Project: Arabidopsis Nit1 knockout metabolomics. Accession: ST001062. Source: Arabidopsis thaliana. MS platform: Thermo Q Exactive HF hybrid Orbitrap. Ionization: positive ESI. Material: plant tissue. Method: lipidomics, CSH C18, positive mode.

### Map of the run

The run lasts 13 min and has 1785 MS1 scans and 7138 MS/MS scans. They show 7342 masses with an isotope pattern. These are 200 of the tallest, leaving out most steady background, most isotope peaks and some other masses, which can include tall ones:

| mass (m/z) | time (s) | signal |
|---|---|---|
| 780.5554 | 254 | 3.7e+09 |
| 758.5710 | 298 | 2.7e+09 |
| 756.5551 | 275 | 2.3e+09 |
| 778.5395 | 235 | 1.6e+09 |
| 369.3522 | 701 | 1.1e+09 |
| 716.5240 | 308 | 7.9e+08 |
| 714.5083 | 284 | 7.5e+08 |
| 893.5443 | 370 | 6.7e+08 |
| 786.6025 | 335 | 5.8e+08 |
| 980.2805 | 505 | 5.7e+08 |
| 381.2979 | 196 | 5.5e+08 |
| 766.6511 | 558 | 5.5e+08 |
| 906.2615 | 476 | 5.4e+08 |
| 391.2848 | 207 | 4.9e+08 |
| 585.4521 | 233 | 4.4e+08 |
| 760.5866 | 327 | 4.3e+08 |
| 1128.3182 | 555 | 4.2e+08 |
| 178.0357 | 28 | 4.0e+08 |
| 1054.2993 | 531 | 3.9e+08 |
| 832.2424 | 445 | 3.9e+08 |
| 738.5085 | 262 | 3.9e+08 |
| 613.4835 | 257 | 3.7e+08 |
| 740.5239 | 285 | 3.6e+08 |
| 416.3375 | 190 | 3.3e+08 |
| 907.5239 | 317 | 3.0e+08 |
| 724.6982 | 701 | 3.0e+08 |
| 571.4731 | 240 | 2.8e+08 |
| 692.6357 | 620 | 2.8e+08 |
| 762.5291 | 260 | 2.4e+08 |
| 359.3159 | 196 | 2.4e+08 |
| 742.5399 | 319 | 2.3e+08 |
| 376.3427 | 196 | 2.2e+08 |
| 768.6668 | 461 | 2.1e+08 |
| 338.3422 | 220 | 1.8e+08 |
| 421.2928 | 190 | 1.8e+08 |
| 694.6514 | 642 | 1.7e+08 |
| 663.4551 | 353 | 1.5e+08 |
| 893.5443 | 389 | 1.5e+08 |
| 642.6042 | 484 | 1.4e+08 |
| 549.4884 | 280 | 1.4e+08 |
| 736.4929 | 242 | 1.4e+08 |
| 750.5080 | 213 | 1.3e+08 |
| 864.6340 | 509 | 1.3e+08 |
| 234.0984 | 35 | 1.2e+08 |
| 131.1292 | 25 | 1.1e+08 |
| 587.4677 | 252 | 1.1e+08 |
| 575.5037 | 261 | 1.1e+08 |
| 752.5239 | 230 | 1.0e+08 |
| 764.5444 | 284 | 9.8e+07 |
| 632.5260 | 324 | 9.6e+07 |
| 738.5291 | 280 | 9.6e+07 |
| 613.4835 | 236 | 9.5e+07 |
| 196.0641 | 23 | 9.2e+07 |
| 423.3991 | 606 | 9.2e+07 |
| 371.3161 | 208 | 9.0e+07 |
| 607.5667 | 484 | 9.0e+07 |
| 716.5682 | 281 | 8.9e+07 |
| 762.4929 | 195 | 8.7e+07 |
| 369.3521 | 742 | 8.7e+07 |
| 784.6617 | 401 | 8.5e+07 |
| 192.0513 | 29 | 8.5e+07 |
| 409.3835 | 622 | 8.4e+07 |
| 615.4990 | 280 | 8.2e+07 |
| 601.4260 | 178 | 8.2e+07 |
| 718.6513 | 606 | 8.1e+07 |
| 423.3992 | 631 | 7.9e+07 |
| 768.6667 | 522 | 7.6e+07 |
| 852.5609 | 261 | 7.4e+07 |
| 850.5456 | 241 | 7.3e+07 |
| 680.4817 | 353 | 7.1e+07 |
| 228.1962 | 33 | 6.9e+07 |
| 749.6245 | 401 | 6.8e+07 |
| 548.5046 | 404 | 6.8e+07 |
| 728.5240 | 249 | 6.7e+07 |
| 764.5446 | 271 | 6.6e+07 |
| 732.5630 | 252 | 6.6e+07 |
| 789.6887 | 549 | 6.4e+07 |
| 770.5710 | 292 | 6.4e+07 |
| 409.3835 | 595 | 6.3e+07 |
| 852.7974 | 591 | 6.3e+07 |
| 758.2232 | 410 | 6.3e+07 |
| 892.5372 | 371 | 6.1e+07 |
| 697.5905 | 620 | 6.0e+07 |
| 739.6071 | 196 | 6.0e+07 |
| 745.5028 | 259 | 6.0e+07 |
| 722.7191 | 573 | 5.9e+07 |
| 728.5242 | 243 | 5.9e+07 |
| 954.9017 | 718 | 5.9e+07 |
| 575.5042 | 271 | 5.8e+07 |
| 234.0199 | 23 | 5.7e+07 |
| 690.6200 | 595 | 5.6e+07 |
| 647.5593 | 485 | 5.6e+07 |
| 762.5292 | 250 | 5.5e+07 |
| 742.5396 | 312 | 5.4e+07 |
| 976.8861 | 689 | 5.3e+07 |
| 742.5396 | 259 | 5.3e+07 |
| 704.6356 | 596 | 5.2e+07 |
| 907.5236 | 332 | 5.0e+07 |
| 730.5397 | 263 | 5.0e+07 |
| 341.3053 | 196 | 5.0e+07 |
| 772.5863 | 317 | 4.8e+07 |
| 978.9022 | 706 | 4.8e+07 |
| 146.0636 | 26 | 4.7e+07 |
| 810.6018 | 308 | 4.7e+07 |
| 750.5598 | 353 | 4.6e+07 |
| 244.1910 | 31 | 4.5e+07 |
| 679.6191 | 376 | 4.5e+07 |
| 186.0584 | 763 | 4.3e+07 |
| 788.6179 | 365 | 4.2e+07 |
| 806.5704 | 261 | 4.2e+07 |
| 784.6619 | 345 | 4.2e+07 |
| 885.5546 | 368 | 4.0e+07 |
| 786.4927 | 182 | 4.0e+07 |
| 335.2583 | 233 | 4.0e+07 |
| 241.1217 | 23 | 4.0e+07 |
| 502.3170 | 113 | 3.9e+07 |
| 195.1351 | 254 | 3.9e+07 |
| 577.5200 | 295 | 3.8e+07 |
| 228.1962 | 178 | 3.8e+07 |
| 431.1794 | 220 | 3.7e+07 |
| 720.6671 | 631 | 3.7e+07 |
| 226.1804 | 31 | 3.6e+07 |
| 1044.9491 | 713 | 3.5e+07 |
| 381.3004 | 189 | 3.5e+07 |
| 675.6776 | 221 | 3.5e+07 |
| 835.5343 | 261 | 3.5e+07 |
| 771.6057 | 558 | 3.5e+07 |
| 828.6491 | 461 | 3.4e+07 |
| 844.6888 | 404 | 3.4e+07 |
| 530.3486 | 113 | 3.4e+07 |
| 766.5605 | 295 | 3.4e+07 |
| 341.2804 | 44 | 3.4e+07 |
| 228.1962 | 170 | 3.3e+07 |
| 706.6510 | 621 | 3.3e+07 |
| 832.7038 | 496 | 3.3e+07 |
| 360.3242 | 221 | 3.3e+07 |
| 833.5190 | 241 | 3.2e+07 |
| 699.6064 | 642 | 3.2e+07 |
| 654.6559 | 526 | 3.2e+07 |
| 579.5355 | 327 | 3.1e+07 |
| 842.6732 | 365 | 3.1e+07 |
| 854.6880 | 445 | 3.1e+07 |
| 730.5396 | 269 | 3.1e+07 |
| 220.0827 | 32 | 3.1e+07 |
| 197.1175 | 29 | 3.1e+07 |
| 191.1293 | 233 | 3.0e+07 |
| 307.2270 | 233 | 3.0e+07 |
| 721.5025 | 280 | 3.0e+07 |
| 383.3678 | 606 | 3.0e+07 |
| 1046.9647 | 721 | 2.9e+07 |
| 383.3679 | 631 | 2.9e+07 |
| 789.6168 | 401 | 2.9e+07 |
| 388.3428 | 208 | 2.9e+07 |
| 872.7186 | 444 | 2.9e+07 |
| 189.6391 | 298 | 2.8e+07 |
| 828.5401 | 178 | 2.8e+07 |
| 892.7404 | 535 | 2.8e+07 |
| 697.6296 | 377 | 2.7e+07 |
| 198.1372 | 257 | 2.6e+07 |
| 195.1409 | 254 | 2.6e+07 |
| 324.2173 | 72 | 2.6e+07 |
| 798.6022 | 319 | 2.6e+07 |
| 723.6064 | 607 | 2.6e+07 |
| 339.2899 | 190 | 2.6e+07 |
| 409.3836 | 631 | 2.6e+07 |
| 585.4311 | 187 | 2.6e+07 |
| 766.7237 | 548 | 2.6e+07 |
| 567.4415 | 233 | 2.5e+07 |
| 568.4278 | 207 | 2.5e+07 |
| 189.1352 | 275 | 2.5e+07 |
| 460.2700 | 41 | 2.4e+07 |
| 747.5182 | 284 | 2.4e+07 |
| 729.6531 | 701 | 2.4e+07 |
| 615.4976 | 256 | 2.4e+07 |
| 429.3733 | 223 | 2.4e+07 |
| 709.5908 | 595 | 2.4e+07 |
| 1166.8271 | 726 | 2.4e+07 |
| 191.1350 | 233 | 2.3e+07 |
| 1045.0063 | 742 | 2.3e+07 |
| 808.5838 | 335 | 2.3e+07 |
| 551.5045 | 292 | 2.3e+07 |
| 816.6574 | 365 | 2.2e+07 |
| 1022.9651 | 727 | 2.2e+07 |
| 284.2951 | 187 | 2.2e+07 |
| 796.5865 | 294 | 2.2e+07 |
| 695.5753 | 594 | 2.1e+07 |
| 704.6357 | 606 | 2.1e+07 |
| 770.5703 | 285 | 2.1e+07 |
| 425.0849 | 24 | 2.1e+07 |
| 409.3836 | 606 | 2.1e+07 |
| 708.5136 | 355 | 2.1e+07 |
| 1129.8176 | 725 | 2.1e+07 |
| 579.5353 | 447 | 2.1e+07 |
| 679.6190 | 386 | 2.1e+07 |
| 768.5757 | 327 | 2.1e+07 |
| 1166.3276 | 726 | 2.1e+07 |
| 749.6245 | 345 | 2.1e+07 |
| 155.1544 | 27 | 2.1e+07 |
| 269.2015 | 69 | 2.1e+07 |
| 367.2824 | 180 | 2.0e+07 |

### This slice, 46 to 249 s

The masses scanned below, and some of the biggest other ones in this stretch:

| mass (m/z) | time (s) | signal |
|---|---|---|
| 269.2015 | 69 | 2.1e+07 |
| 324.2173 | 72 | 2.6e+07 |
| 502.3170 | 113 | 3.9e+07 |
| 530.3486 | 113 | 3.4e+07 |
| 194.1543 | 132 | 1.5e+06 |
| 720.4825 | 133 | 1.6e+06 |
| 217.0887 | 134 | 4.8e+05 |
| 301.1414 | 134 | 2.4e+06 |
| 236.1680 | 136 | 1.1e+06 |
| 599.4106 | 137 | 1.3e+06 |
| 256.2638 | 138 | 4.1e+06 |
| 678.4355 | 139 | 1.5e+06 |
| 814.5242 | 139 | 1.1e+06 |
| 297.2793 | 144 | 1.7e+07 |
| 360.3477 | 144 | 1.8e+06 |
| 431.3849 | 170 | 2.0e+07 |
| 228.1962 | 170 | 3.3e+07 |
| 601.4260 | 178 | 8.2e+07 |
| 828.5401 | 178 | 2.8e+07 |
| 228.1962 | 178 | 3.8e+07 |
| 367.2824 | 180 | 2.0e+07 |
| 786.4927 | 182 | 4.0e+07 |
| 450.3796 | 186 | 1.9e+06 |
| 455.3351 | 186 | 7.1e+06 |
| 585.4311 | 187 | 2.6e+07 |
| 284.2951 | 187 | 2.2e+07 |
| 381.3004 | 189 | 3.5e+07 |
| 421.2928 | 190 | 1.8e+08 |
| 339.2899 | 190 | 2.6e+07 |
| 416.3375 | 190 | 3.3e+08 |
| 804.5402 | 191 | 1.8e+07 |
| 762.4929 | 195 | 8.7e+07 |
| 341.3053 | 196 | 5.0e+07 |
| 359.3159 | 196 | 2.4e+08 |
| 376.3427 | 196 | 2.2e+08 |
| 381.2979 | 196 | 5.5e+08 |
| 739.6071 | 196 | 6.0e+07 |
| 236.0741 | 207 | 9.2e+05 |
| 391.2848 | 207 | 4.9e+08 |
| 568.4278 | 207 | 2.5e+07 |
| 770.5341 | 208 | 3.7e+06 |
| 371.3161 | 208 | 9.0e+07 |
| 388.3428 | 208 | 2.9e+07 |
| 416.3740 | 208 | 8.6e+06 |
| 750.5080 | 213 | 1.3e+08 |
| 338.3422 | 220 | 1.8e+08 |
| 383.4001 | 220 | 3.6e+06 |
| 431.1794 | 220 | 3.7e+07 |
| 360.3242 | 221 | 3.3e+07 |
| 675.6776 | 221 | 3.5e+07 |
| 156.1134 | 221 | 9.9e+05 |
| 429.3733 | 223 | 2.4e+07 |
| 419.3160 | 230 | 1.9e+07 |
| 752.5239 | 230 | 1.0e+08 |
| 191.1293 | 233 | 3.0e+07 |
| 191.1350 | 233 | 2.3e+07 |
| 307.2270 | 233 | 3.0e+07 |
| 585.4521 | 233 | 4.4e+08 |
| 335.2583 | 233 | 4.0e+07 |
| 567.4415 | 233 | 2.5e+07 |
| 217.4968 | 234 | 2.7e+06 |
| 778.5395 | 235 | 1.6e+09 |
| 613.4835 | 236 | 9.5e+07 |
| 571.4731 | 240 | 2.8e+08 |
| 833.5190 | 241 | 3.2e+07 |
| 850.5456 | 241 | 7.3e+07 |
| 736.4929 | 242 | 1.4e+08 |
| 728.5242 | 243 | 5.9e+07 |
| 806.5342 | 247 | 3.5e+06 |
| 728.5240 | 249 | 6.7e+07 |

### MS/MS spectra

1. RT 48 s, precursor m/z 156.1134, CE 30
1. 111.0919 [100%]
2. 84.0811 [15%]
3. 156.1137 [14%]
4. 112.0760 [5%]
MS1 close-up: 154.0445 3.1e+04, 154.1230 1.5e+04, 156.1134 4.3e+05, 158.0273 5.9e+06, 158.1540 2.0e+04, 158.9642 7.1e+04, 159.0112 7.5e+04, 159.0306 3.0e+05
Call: C7H14N3O+; most likely C7H13N3O as [M+H]+. No structure assigned. (p = 0.71). Class: Carboxylic acids and derivatives.
Assigned peaks: 84.0811 C5H10N+ | 111.0919 C6H11N2+ | 112.0760 C6H10NO+ | 156.1137 precursor

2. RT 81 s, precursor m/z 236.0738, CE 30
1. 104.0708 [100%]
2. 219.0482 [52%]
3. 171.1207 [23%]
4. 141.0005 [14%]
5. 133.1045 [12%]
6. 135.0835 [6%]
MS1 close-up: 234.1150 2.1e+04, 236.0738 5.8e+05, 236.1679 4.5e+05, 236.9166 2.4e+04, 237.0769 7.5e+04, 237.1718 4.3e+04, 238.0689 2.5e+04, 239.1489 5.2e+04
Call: Best ion formula, uncertain: C12H14NO2S+. The call may need more than this one scan. (p = 0.65).
Assigned peaks: 141.0005 C6H5O2S+ | 219.0482 C12H11O2S+

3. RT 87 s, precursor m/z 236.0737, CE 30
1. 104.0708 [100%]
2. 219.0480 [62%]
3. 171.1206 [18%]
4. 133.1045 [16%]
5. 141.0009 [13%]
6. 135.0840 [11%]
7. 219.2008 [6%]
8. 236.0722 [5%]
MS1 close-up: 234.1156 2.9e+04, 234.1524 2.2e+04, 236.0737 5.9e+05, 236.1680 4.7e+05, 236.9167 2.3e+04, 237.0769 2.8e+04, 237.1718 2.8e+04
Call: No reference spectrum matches. Formula: undetermined. Neutral losses: NH3 to 219.0480. By mass alone: 104.0708 C4H10NO2+.

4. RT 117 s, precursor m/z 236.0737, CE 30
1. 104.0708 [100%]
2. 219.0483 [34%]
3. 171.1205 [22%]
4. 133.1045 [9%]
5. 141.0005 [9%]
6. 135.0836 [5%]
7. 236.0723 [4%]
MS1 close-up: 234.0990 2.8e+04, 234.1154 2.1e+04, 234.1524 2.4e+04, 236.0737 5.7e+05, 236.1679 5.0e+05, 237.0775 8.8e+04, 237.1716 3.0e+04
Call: Best ion formula, uncertain: C12H14NO2S+. Another ion of the same compound would help confirm this. (p = 0.80).
Assigned peaks: 141.0005 C6H5O2S+ | 219.0483 C12H11O2S+ | 236.0723 precursor

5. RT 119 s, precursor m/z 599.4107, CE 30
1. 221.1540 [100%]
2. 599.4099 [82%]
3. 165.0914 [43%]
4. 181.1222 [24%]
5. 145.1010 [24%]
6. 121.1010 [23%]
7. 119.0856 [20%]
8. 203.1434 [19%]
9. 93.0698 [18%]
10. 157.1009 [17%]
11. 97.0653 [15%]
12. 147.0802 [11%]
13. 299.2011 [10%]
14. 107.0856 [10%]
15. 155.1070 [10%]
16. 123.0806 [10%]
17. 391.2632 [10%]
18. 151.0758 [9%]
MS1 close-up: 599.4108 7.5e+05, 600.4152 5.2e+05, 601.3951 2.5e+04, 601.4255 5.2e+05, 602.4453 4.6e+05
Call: Best ion formula, uncertain: C40H55O4+. (p = 0.81).
Assigned peaks: 93.0698 C7H9+ | 97.0653 C6H9O+ | 107.0856 C8H11+ | 119.0856 C9H11+ | 123.0806 C8H11O+ | 145.1010 C11H13+ | 147.0802 C10H11O+ | 151.0758 C9H11O2+ | 155.1070 C9H15O2+ | 157.1009 C12H13+ | 165.0914 C10H13O2+ | 181.1222 C11H17O2+ | 203.1434 C14H19O+ | 221.1540 C14H21O2+ | 299.2011 C20H27O2+ | 391.2632 C27H35O2+ | 599.4099 precursor

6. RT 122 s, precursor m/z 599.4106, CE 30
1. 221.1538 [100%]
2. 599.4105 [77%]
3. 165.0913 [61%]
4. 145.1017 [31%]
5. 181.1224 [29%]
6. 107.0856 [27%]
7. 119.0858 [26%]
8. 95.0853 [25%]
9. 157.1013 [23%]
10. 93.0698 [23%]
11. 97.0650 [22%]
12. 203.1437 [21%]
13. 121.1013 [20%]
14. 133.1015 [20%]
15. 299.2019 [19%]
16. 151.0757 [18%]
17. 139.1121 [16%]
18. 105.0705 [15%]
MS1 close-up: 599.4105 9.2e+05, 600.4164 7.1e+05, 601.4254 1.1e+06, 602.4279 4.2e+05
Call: Best ion formula, uncertain: C40H55O4+. (p = 0.81).
Assigned peaks: 93.0698 C7H9+ | 95.0853 C7H11+ | 97.0650 C6H9O+ | 105.0705 C8H9+ | 107.0856 C8H11+ | 119.0858 C9H11+ | 133.1015 C10H13+ | 139.1121 C9H15O+ | 145.1017 C11H13+ | 151.0757 C9H11O2+ | 157.1013 C12H13+ | 165.0913 C10H13O2+ | 181.1224 C11H17O2+ | 203.1437 C14H19O+ | 221.1538 C14H21O2+ | 299.2019 C20H27O2+ | 599.4105 precursor

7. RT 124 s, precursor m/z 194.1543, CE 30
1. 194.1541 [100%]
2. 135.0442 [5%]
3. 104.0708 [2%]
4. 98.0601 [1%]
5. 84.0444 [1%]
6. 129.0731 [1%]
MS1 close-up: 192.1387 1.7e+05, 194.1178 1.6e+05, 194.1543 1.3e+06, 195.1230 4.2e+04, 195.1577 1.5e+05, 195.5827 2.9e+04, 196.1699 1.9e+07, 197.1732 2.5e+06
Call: Best ion formula, uncertain: C12H20NO+. The call may need more than this one scan.

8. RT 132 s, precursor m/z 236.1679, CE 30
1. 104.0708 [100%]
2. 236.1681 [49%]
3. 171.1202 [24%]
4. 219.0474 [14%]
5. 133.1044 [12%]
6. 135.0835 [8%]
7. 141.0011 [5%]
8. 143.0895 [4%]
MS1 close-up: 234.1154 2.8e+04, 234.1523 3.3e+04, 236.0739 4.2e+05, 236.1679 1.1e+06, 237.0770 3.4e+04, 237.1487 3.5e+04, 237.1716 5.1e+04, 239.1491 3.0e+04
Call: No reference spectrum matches. Formula candidates: C11H26NO2S+ 0.83. If right, neutral C11H25NO2S, [M+H]+. If C11H26NO2S+: assigned product ions: 171.1202 C10H19S+, 143.0895 C8H15S+, 135.0835 C6H15OS+, 133.1044 C7H17S+, 104.0708 C4H10NO2+.

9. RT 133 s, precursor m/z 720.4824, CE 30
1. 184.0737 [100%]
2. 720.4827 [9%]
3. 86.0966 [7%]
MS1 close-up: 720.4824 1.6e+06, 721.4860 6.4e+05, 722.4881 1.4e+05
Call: Best ion formula, uncertain: C37H71NO10P+. (p = 0.75). Class: Glycerophospholipids.
Assigned peaks: 86.0966 C5H12N+ | 184.0737 C5H15NO4P+ | 720.4827 precursor

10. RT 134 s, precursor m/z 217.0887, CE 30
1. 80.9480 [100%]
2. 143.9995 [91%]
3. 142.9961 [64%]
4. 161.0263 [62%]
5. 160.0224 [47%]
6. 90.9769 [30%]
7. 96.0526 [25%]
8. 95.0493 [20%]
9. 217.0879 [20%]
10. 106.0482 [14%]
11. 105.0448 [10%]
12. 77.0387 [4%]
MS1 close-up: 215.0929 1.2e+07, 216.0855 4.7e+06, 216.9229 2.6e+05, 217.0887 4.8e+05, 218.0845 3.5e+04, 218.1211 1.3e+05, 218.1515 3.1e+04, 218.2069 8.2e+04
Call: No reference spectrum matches. Formula: undetermined. Neutral losses: C4H8 to 161.0263. By mass alone: 95.0493 C6H7O+.

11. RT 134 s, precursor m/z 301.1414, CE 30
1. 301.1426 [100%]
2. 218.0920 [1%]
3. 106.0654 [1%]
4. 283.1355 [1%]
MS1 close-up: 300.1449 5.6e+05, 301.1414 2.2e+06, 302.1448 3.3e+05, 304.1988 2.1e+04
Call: Composition C16H22NaO4+; not identified further. Another ion of the same compound would help confirm this.

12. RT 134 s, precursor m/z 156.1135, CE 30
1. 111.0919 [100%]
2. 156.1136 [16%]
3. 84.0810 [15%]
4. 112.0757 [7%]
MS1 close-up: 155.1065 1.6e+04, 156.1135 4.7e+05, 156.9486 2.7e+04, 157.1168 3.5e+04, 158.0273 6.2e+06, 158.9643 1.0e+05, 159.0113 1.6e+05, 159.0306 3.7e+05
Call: C7H14N3O+; most likely C7H13N3O as [M+H]+. No structure assigned. (p = 0.71). Class: Carboxylic acids and derivatives.
Assigned peaks: 84.0810 C5H10N+ | 111.0919 C6H11N2+ | 112.0757 C6H10NO+ | 156.1136 precursor

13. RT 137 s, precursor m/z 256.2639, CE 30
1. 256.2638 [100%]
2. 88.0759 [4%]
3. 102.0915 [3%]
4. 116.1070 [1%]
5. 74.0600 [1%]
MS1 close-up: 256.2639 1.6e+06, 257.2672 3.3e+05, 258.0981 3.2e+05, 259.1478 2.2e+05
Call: Tentatively Palmitamide, CCCCCCCCCCCCCCCC(N)=O or a related isomer (C16H33NO, [M+H]+). (p = 0.52).
Assigned peaks: 74.0600 C3H8NO+ | 88.0759 C4H10NO+ | 102.0915 C5H12NO+ | 116.1070 C6H14NO+ | 256.2638 precursor
Structure candidates for C16H33NO [M+H]+, most likely first: Palmitamide, CCCCCCCCCCCCCCCC(N)=O (0.34) | N-tetradecylacetamide, CCCCCCCCCCCCCCNC(C)=O (0.04) | other (0.62)

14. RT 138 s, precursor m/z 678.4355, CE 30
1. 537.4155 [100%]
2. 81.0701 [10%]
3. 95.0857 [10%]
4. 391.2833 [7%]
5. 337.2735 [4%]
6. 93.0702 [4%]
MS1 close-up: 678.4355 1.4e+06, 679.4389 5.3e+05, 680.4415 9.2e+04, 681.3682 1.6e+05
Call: Best ion formula, uncertain: C34H65NO10P+. (p = 0.80).
Assigned peaks: 81.0701 C6H9+ | 93.0702 C7H9+ | 95.0857 C7H11+ | 337.2735 C21H37O3+ | 537.4155 C32H57O6+

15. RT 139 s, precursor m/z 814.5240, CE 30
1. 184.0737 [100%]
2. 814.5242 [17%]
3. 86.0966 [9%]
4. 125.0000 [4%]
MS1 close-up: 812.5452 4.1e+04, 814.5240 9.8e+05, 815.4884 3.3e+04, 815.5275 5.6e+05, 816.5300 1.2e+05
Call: Best ion formula, uncertain: C43H77NO11P+. (p = 0.68).
Assigned peaks: 86.0966 C5H12N+ | 125.0000 C2H6O4P+ | 184.0737 C5H15NO4P+ | 814.5242 precursor

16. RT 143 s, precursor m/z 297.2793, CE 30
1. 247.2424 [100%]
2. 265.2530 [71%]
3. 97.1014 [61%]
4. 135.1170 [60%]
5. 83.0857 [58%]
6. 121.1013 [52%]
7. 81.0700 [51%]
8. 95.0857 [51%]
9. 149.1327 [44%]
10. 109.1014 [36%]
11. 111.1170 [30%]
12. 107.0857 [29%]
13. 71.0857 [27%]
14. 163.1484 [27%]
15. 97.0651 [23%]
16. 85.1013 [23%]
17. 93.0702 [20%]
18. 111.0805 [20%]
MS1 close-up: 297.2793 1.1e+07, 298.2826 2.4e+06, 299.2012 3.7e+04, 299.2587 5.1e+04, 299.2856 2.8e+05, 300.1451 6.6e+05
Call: C19H37O2+; most likely C19H36O2 as [M+H]+. No structure assigned. (p = 0.84). Class: Fatty Acyls.
Assigned peaks: 71.0857 C5H11+ | 81.0700 C6H9+ | 83.0857 C6H11+ | 85.1013 C6H13+ | 93.0702 C7H9+ | 95.0857 C7H11+ | 97.0651 C6H9O+ | 97.1014 C7H13+ | 107.0857 C8H11+ | 109.1014 C8H13+ | 111.0805 C7H11O+ | 111.1170 C8H15+ | 135.1170 C10H15+ | 149.1327 C11H17+ | 163.1484 C12H19+ | 247.2424 C18H31+ | 265.2530 C18H33O+

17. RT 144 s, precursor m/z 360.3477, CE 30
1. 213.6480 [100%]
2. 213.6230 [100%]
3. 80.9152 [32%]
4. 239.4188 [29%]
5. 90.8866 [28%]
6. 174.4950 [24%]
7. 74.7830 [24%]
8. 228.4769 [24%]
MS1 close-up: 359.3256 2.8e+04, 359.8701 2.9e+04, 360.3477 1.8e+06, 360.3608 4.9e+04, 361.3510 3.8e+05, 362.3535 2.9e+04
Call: Best ion formula, uncertain: C21H46NO3+. This scan alone may not settle the call. Much of the strong signal is not assigned to this ion.

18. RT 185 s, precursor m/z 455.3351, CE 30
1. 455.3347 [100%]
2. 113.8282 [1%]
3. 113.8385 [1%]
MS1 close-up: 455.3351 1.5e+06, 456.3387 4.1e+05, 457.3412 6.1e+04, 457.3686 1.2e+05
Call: Composition C24H48NaO6+; not identified further. Another ion of the same compound would help confirm this.

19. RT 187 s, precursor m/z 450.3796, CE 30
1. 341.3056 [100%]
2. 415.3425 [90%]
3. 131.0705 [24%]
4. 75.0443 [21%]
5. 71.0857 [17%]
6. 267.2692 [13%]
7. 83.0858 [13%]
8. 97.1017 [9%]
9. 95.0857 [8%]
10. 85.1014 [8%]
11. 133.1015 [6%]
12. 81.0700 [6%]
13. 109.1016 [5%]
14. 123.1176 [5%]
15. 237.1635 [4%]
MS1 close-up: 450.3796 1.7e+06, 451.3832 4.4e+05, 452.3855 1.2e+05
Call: Tentatively 3-(2,3-Dihydroxypropoxy)-2-hydroxypropyl stearate, CCCCCCCCCCCCCCCCCC(=O)OCC(O)COCC(O)CO or a related isomer (C24H48O6, [M+NH4]+). (p = 0.52). Class: Glycerolipids.
Assigned peaks: 71.0857 C5H11+ | 75.0443 C3H7O2+ | 81.0700 C6H9+ | 83.0858 C6H11+ | 85.1014 C6H13+ | 95.0857 C7H11+ | 97.1017 C7H13+ | 109.1016 C8H13+ | 123.1176 C9H15+ | 131.0705 C6H11O3+ | 133.1015 C10H13+ | 341.3056 C21H41O3+ | 415.3425 C24H47O5+

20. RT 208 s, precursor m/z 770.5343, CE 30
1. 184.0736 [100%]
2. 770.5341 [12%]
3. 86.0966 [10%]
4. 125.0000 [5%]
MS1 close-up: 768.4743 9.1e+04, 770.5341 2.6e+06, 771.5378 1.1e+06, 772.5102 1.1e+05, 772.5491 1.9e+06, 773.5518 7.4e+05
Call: Likely the lipid PC 34:4;O (C42H76NO9P, [M+H]+). (p = 0.81).
Assigned peaks: 86.0966 C5H12N+ | 125.0000 C2H6O4P+ | 184.0736 C5H15NO4P+ | 770.5341 precursor

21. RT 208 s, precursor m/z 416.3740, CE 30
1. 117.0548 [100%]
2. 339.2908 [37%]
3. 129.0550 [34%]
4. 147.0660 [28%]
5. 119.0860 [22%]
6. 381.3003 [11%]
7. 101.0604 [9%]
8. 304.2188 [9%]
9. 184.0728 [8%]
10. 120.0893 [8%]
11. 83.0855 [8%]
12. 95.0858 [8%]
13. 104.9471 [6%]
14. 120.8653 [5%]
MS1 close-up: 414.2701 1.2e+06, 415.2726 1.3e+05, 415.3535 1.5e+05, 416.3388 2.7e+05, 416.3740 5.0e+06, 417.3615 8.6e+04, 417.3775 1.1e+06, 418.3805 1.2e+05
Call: Best ion formula, uncertain: C24H50NO4+.
Assigned peaks: 83.0855 C6H11+ | 95.0858 C7H11+ | 101.0604 C5H9O2+ | 117.0548 C5H9O3+ | 119.0860 C9H11+ | 129.0550 C6H9O3+ | 147.0660 C6H11O4+ | 339.2908 C21H39O3+

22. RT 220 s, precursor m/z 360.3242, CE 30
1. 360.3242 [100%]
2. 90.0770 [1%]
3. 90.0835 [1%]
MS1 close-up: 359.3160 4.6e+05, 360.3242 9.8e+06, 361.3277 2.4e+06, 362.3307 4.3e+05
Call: Composition C22H43NNaO+; not identified further. Another ion of the same compound would help confirm this.

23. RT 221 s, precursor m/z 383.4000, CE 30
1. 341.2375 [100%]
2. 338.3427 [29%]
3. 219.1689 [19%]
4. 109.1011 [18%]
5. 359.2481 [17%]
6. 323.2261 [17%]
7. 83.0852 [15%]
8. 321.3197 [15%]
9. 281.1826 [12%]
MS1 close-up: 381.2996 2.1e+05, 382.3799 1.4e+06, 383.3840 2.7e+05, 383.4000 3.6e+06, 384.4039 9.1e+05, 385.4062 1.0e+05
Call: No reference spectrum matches. Formula: undetermined. Neutral losses: C2H7N to 338.3427. By mass alone: 109.1011 C8H13+, 83.0852 C6H11+.

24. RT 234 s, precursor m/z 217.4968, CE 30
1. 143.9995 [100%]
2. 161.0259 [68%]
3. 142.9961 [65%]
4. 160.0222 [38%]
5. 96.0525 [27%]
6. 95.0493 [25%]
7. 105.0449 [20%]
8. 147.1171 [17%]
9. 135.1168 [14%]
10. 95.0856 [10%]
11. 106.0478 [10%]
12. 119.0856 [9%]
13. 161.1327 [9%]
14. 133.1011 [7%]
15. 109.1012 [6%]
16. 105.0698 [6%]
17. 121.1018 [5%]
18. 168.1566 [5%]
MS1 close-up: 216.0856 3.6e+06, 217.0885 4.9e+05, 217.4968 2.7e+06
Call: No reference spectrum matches. Formula: undetermined.

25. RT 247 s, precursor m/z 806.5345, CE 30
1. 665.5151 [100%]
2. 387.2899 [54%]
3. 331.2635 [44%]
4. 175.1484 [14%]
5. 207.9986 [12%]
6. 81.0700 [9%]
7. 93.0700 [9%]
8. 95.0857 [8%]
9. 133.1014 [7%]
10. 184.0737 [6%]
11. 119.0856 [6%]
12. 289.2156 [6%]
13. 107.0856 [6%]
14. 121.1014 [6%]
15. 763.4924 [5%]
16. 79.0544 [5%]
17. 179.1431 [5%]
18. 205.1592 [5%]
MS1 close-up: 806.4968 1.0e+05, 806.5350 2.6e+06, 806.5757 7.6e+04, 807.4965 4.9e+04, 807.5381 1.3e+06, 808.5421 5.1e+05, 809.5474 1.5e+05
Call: Best ion formula, uncertain: C45H77NO9P+. (p = 0.86). Class: Glycerophospholipids.
Assigned peaks: 79.0544 C6H7+ | 81.0700 C6H9+ | 93.0700 C7H9+ | 95.0857 C7H11+ | 107.0856 C8H11+ | 119.0856 C9H11+ | 133.1014 C10H13+ | 175.1484 C13H19+ | 179.1431 C12H19O+ | 184.0737 C5H15NO4P+ | 205.1592 C14H21O+ | 331.2635 C22H35O2+ | 387.2899 C25H39O3+ | 665.5151 C43H69O5+ | 763.4924 C43H72O9P+

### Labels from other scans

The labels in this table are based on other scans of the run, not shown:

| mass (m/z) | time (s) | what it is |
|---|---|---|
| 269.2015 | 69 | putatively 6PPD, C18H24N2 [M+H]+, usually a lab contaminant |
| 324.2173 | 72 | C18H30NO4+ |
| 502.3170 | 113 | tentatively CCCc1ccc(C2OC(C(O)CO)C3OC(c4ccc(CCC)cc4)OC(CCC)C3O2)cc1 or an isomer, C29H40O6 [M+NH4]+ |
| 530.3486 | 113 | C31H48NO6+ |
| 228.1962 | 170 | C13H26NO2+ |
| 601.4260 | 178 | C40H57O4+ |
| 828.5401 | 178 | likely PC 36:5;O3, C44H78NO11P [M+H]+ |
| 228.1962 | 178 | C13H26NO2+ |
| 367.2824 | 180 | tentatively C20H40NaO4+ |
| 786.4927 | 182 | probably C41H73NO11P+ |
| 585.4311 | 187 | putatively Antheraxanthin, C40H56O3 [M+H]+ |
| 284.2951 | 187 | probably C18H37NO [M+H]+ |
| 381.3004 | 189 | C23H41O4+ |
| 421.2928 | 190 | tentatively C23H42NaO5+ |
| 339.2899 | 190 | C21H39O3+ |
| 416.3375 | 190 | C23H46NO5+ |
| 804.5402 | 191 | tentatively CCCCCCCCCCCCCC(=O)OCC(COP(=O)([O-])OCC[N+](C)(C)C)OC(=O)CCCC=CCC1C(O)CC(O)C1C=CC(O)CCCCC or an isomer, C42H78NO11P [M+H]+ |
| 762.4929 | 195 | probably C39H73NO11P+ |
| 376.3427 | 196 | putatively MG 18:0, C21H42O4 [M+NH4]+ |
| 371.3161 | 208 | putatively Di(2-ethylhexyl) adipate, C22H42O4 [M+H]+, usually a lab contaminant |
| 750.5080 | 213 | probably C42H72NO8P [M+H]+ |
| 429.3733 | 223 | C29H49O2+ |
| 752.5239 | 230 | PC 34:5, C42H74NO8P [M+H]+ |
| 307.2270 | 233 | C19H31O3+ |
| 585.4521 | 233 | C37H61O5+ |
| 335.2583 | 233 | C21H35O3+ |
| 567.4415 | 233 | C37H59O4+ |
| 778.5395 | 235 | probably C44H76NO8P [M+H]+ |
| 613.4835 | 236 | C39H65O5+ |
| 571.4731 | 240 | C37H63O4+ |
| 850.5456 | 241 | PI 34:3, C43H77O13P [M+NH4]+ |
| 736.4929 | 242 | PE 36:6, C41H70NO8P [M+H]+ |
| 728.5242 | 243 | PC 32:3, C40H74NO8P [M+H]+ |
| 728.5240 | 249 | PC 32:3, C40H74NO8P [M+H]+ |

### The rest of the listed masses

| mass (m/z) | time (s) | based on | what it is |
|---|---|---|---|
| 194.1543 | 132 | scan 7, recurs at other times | tentatively C12H20NO+ (perhaps background, or a peak's tail) |
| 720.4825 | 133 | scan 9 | tentatively C37H71NO10P+ |
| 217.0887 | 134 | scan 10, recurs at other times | unknown (perhaps background, or a peak's tail) |
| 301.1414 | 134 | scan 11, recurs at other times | probably C16H22NaO4+ (perhaps background, or a peak's tail) |
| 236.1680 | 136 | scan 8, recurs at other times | unknown (perhaps background, or a peak's tail) |
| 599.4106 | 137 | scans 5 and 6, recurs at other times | tentatively C40H55O4+ (perhaps background, or a peak's tail) |
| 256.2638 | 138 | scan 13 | tentatively Palmitamide or an isomer, C16H33NO [M+H]+, usually a lab contaminant |
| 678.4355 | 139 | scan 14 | tentatively C34H65NO10P+ |
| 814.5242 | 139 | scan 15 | tentatively C43H77NO11P+ |
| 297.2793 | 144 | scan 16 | probably C19H36O2 [M+H]+ |
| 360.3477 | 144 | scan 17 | tentatively C21H46NO3+ (the spectrum may be mixed) |
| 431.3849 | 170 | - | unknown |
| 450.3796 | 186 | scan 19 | tentatively 3-(2,3-Dihydroxypropoxy)-2-hydroxypropyl stearate or an isomer, C24H48O6 [M+NH4]+, usually a lab contaminant |
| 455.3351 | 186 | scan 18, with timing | probably [M+Na]+ of the molecule that gives 450.3796 (C24H48O6), usually a lab contaminant |
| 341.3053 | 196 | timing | probably [M+H-H2O]+ of the molecule that gives 376.3427 (putatively MG 18:0) |
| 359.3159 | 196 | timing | probably [M+H]+ of the molecule that gives 376.3427 (putatively MG 18:0) |
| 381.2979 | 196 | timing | probably [M+Na]+ of the molecule that gives 376.3427 (putatively MG 18:0) |
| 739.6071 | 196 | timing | probably [2M+Na]+ of the molecule that gives 376.3427 (putatively MG 18:0) |
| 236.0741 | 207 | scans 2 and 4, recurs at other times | tentatively C12H14NO2S+ (perhaps background, or a peak's tail) |
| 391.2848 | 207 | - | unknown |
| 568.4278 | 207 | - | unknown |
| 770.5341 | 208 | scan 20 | likely PC 34:4;O, C42H76NO9P [M+H]+ |
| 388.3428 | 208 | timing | probably [M+NH4]+ of the molecule that gives 371.3161 (putatively Di(2-ethylhexyl) adipate), usually a lab contaminant |
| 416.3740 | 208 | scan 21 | tentatively C24H50NO4+ |
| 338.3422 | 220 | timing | probably [M+H]+ of the molecule that gives 360.3242 (C22H43NO) |
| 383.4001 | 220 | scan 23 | unknown |
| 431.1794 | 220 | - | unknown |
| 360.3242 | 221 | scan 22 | probably C22H43NNaO+, which with 338.3422 and 675.6776 fits [M+Na]+ of C22H43NO |
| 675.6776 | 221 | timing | probably [2M+H]+ of the molecule that gives 360.3242 (C22H43NO) |
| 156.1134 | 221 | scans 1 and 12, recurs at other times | probably C7H13N3O [M+H]+ (perhaps background, or a peak's tail) |
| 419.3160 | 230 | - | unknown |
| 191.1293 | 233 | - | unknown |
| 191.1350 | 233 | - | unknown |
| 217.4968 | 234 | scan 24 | unknown |
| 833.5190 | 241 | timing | probably [M+H]+ of the molecule that gives 850.5456 (PI 34:3) |
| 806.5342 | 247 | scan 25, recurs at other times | tentatively C45H77NO9P+ (perhaps background, or a peak's tail) |

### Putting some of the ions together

- At 186 s, 2 masses probably come from one molecule, tentatively 3-(2,3-Dihydroxypropoxy)-2-hydroxypropyl stearate or an isomer (C24H48O6), usually a lab contaminant: 450.3796 [M+NH4]+ and 455.3351 [M+Na]+.
- At 196 s, 5 masses probably come from one molecule, putatively MG 18:0 (C21H42O4): 376.3427 [M+NH4]+, 359.3159 [M+H]+, 381.2979 [M+Na]+, 341.3053 [M+H-H2O]+ and 739.6071 [2M+Na]+.
- At 208 s, 2 masses probably come from one molecule, putatively Di(2-ethylhexyl) adipate (C22H42O4), usually a lab contaminant: 371.3161 [M+H]+ and 388.3428 [M+NH4]+.
- At 221 s, 3 masses probably come from one molecule, C22H43NO: 360.3242 [M+Na]+, 338.3422 [M+H]+ and 675.6776 [2M+H]+.
- At 241 s, 2 masses probably come from one molecule, PI 34:3 (C43H77O13P): 850.5456 [M+NH4]+ and 833.5190 [M+H]+.